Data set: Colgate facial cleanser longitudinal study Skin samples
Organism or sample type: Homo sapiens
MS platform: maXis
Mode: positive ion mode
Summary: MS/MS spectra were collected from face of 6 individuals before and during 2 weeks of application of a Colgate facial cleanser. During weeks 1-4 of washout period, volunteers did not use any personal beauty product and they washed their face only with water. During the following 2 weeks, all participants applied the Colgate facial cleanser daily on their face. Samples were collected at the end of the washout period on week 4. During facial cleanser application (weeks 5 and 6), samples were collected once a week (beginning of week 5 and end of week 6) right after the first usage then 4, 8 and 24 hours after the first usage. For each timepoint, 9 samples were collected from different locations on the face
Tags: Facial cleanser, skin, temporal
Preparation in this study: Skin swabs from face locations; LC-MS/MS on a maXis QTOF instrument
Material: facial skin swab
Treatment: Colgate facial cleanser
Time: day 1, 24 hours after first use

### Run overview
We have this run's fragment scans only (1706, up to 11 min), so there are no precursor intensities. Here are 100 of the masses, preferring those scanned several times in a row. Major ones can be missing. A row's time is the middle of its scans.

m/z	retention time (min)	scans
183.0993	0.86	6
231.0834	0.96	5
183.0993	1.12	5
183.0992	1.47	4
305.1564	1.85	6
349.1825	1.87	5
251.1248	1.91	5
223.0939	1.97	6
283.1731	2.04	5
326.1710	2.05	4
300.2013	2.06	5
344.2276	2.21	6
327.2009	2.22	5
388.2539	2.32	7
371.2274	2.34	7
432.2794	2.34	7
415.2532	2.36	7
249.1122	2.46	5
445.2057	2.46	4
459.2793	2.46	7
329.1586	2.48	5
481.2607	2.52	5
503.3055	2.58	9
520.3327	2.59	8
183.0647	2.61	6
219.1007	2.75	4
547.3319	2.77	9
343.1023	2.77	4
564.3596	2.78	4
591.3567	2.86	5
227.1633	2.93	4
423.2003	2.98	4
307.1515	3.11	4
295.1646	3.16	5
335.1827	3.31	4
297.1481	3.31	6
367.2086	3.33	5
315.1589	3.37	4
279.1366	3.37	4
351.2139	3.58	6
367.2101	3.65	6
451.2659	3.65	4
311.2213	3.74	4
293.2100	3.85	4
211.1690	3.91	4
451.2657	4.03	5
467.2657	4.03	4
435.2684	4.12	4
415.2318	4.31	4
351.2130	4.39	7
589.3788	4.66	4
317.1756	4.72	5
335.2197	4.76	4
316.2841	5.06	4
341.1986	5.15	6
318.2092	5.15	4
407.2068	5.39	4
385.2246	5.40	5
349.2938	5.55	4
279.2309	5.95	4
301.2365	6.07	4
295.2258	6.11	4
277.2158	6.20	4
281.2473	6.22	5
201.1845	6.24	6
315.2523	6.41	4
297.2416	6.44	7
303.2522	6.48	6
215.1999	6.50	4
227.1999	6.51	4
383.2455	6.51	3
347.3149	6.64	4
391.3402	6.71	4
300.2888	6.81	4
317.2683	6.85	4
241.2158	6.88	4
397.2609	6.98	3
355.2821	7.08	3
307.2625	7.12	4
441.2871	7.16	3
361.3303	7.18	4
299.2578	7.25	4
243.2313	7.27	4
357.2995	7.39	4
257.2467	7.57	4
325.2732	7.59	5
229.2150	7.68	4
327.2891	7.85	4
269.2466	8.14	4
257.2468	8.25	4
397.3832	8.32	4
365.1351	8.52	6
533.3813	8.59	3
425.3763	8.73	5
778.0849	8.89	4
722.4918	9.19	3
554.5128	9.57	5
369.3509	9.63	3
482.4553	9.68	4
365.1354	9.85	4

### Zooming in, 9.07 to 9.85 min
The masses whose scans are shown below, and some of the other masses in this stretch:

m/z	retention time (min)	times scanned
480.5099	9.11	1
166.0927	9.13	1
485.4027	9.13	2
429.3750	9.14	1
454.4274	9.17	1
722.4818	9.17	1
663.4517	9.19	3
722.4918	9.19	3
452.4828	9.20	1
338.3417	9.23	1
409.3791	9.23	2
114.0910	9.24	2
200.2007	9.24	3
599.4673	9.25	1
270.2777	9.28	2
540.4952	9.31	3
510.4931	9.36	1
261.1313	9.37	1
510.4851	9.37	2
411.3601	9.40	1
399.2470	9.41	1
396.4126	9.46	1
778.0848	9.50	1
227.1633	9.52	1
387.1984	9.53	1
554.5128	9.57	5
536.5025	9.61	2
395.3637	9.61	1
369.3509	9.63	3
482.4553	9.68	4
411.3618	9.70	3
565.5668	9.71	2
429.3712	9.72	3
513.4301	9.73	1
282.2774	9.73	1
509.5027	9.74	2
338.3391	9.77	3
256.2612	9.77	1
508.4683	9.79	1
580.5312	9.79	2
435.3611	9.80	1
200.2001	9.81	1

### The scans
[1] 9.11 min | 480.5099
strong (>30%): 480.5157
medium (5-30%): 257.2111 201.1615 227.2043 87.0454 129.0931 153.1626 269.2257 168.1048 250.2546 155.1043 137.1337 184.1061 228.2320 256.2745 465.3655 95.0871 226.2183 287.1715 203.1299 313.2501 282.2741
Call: Tentative composition C32H66NO+. This scan alone may not settle the call.

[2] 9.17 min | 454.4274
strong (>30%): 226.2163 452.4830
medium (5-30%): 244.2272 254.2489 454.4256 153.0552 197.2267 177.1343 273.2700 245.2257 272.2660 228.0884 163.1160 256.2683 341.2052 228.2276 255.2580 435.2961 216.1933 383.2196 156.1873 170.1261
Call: Ion C28H56NO3+, likely [M+H]+ of C28H55NO3; structure open. Estimated probability 0.91.
Ranked candidates for C28H55NO3 [M+H]+: CCCCCCCCCCCCCC(=O)OCCNC(=O)CCCCCCCCCCC (in silico) (16%) | N-dodecanoyl-N-(2-hydroxyethyl)tetradecanamide, CCCCCCCCCCCCCC(=O)N(CCO)C(=O)CCCCCCCCCCC (4%) | not listed (80%)
Assigned peaks: 197.2267: C14H29+ | 226.2163: C14H28NO+ | 244.2272: C14H30NO2+ | 245.2257: C18H29+ | 254.2489: C16H32NO+ | 454.4256: precursor

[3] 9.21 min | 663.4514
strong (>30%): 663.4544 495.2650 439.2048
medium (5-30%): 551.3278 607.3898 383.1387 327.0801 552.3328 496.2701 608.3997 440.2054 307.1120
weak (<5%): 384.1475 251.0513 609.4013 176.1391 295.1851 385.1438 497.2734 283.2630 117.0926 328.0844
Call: Tris(2,4-di-tert-butylphenyl)phosphate, C42H63O4P, [M+H]+, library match (level 2). SMILES CC(C)(C)c1ccc(OP(=O)(Oc2ccc(C(C)(C)C)cc2C(C)(C)C)Oc2ccc(C(C)(C)C)cc2C(C)(C)C)c(C(C)(C)C)c1. Class: Organic phosphoric acids and derivatives.
Assigned peaks: 383.1387: C22H24O4P+ | 439.2048: C26H32O4P+ | 495.2650: C30H40O4P+ | 551.3278: C34H48O4P+ | 607.3898: C38H56O4P+ (loss of C4H8) | 663.4544: precursor

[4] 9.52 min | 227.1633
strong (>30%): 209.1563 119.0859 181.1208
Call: Ion C13H23O3+, likely [M+H]+ of C13H22O3; structure open. Estimated probability 0.76.
Ranked candidates for C13H22O3 [M+H]+: CC12CCC(O)C(C)(C)C13CCC(C2)OO3 (37%) | tridecane-3,7,11-trione, CCC(=O)CCCC(=O)CCCC(=O)CC (5%) | not listed (58%)
Assigned peaks: 119.0859: C9H11+ | 181.1208: C11H17O2+ (loss of C2H6O)

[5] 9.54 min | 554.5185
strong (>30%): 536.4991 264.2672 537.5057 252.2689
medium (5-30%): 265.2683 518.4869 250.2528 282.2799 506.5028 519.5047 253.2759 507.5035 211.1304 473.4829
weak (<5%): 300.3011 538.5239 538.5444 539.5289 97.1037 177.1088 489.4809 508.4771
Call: Ion C34H68NO4+, likely [M+H]+ of C34H67NO4; structure open. Estimated probability 0.96. Class: Organooxygen compounds.
Assigned peaks: 250.2528: C17H32N+ | 252.2689: C17H34N+ | 264.2672: C18H34N+ | 282.2799: C18H36NO+ | 536.4991: C34H66NO3+ (loss of H2O)

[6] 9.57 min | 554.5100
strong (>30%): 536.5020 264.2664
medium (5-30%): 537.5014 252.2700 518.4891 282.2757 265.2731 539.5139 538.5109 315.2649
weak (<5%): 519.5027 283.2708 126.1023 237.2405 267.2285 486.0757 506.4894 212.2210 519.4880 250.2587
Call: Probably Cer 34:1;O3, C34H67NO4, as [M+H]+. This scan alone may not settle the call. Estimated probability 0.70.
Assigned peaks: 252.2700: C17H34N+ | 264.2664: C18H34N+ | 518.4891: C34H64NO2+ (loss of 2 H2O) | 536.5020: C34H66NO3+ (loss of H2O)

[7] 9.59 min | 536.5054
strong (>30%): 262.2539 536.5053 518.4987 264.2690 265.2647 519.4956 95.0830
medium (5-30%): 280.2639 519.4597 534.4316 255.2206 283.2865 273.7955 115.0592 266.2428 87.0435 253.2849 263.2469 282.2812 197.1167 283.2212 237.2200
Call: Lipid: Cer 34:2;O2 (C34H65NO3, [M+H]+).
Assigned peaks: 87.0435: C4H7O2+ | 197.1167: C11H17O3+ | 237.2200: C16H29O+ | 262.2539: C18H32N+ | 264.2690: C18H34N+ | 280.2639: C18H34NO+ | 536.5053: precursor

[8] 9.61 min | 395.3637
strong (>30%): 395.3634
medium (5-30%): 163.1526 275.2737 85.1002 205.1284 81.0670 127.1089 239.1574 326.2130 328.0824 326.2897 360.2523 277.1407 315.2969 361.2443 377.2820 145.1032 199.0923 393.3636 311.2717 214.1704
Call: Tentative composition C29H47+. This scan alone may not settle the call. Much of the strong signal is not assigned to this ion.

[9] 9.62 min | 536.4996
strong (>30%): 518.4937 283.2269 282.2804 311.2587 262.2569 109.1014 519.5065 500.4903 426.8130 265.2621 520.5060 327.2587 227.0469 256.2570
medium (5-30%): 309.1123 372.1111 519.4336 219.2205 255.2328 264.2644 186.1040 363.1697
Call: Ion formula C34H66NO3+; adduct and structure open. This scan alone may not settle the call. Much of the strong signal is not assigned to this ion.

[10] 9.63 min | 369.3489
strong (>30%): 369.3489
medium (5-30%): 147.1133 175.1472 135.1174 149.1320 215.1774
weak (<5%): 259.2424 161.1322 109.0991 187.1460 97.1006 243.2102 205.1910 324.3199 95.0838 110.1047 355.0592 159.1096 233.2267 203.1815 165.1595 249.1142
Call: Tentative composition C27H45+.

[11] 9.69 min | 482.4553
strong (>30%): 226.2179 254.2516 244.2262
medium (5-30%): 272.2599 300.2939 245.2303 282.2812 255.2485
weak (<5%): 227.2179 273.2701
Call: Ion C30H60NO3+, likely [M+H]+ of C30H59NO3; structure open. Estimated probability 0.89. Class: Fatty Acyls. This scan alone may not settle the call.
Assigned peaks: 226.2179: C14H28NO+ | 244.2262: C14H30NO2+ | 272.2599: C16H34NO2+

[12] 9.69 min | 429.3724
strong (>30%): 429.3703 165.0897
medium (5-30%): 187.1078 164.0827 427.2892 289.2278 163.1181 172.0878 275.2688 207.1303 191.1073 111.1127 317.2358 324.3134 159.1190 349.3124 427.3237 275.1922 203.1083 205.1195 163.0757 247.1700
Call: Tentative composition C29H49O2+.

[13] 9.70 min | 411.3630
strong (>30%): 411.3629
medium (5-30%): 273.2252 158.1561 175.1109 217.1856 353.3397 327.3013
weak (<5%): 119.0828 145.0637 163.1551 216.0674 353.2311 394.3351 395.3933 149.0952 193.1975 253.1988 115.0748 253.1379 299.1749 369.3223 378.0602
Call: Tentative composition C29H47O+. This scan alone may not settle the call.

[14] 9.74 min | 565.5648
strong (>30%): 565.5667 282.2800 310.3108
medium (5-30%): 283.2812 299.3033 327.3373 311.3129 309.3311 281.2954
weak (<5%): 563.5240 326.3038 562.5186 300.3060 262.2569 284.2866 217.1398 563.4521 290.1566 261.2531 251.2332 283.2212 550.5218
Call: Likely N-[2-(hexadecanoylamino)ethyl]octadecanamide, CCCCCCCCCCCCCCCCCC(=O)NCCNC(=O)CCCCCCCCCCCCCCC or a close isomer (C36H72N2O2, [M+H]+). Estimated probability 0.71.
Assigned peaks: 281.2954: C18H37N2+ | 282.2800: C18H36NO+ | 299.3033: C18H39N2O+ | 310.3108: C20H40NO+ | 326.3038: C20H40NO2+ | 327.3373: C20H43N2O+ | 565.5667: precursor

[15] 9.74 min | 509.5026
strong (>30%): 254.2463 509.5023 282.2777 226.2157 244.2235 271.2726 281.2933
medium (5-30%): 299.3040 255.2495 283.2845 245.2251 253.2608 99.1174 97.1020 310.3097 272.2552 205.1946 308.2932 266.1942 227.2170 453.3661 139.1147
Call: Tentative composition C32H65N2O2+. This scan alone may not settle the call. Estimated probability 0.78.
Ranked candidates for C32H64N2O2 [M+H]+: N-[2-(tetradecanoylamino)ethyl]hexadecanamide, CCCCCCCCCCCCCCCC(=O)NCCNC(=O)CCCCCCCCCCCCC (10%) | not listed (90%)
Assigned peaks: 97.1020: C7H13+ | 99.1174: C7H15+ | 205.1946: C15H25+ | 226.2157: C14H28NO+ | 254.2463: C16H32NO+ | 271.2726: C16H35N2O+ | 281.2933: C18H37N2+ | 282.2777: C18H36NO+ | 299.3040: C18H39N2O+ | 308.2932: C20H38NO+ | 310.3097: C20H40NO+ | 509.5023: precursor

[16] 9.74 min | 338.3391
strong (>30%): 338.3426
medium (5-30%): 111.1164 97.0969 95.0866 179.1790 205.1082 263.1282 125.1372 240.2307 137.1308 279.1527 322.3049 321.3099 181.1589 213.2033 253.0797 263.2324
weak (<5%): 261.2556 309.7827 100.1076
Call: Ion formula C22H44NO+; adduct and structure open. This scan alone may not settle the call.

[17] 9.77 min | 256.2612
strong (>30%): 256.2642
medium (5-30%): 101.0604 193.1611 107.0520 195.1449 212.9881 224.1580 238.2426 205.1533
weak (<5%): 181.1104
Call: Tentative composition C16H34NO+. This scan alone may not settle the call.

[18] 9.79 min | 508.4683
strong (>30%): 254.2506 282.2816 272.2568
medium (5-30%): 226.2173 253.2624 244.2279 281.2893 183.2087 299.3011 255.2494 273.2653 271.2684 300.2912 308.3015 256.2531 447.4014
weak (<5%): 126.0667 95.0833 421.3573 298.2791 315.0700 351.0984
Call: Tentative composition C32H62NO3+. This scan alone may not settle the call. Much of the strong signal is not assigned to this ion.

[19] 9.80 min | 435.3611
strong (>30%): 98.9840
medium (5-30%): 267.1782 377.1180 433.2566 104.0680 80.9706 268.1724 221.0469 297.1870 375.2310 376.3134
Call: [M+H]+ of C24H51O4P; best candidate, uncertain: Tris(2-ethylhexyl)phosphate, CCCCC(CC)COP(=O)(OCC(CC)CCCC)OCC(CC)CCCC. Estimated probability 0.61. Class: Organic phosphoric acids and derivatives.
Ranked candidates for C24H51O4P [M+H]+: Tris(2-ethylhexyl)phosphate, CCCCC(CC)COP(=O)(OCC(CC)CCCC)OCC(CC)CCCC (61%) | not listed (39%)
Assigned peaks: 98.9840: H4O4P+

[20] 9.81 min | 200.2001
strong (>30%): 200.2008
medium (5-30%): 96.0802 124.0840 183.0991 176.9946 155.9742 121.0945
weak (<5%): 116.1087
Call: Ion C12H26NO+, likely [M+H]+ of C12H25NO; structure open.

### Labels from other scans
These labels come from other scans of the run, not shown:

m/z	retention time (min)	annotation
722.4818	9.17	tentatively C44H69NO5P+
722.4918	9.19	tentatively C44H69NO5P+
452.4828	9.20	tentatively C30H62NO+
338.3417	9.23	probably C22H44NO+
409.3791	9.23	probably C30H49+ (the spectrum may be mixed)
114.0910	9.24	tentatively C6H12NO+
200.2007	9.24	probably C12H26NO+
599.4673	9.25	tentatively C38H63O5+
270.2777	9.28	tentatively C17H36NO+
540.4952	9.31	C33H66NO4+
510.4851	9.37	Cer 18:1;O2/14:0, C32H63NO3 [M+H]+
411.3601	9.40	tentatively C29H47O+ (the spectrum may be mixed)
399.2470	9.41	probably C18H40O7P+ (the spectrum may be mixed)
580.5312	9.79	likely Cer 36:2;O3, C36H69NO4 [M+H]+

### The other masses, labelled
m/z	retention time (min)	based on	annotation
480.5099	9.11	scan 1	tentatively C32H66NO+
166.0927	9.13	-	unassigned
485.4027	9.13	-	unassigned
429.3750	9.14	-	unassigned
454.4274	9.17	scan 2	probably C28H55NO3 [M+H]+
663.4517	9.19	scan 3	putatively Tris(2,4-di-tert-butylphenyl)phosphate, C42H63O4P [M+H]+, usually a lab contaminant
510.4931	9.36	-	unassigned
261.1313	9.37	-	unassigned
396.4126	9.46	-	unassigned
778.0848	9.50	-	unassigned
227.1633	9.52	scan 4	probably C13H22O3 [M+H]+
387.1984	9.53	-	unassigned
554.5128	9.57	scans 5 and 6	likely Cer 34:1;O3, C34H67NO4 [M+H]+
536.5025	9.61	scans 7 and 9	Cer 34:2;O2, C34H65NO3 [M+H]+
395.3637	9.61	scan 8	tentatively C29H47+ (the spectrum may be mixed)
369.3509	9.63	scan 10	tentatively C27H45+
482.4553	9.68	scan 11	probably C30H59NO3 [M+H]+
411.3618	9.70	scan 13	tentatively C29H47O+
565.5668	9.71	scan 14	likely N-[2-(hexadecanoylamino)ethyl]octadecanamide or an isomer, C36H72N2O2 [M+H]+, usually a lab contaminant
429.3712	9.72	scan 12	tentatively C29H49O2+
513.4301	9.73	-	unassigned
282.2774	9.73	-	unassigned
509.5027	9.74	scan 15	tentatively C32H65N2O2+
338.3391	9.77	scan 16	probably C22H44NO+
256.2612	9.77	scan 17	tentatively C16H34NO+
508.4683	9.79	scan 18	tentatively C32H62NO3+ (the spectrum may be mixed)
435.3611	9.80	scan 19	tentatively Tris(2-ethylhexyl)phosphate, C24H51O4P [M+H]+, usually a lab contaminant
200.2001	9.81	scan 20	probably C12H25NO [M+H]+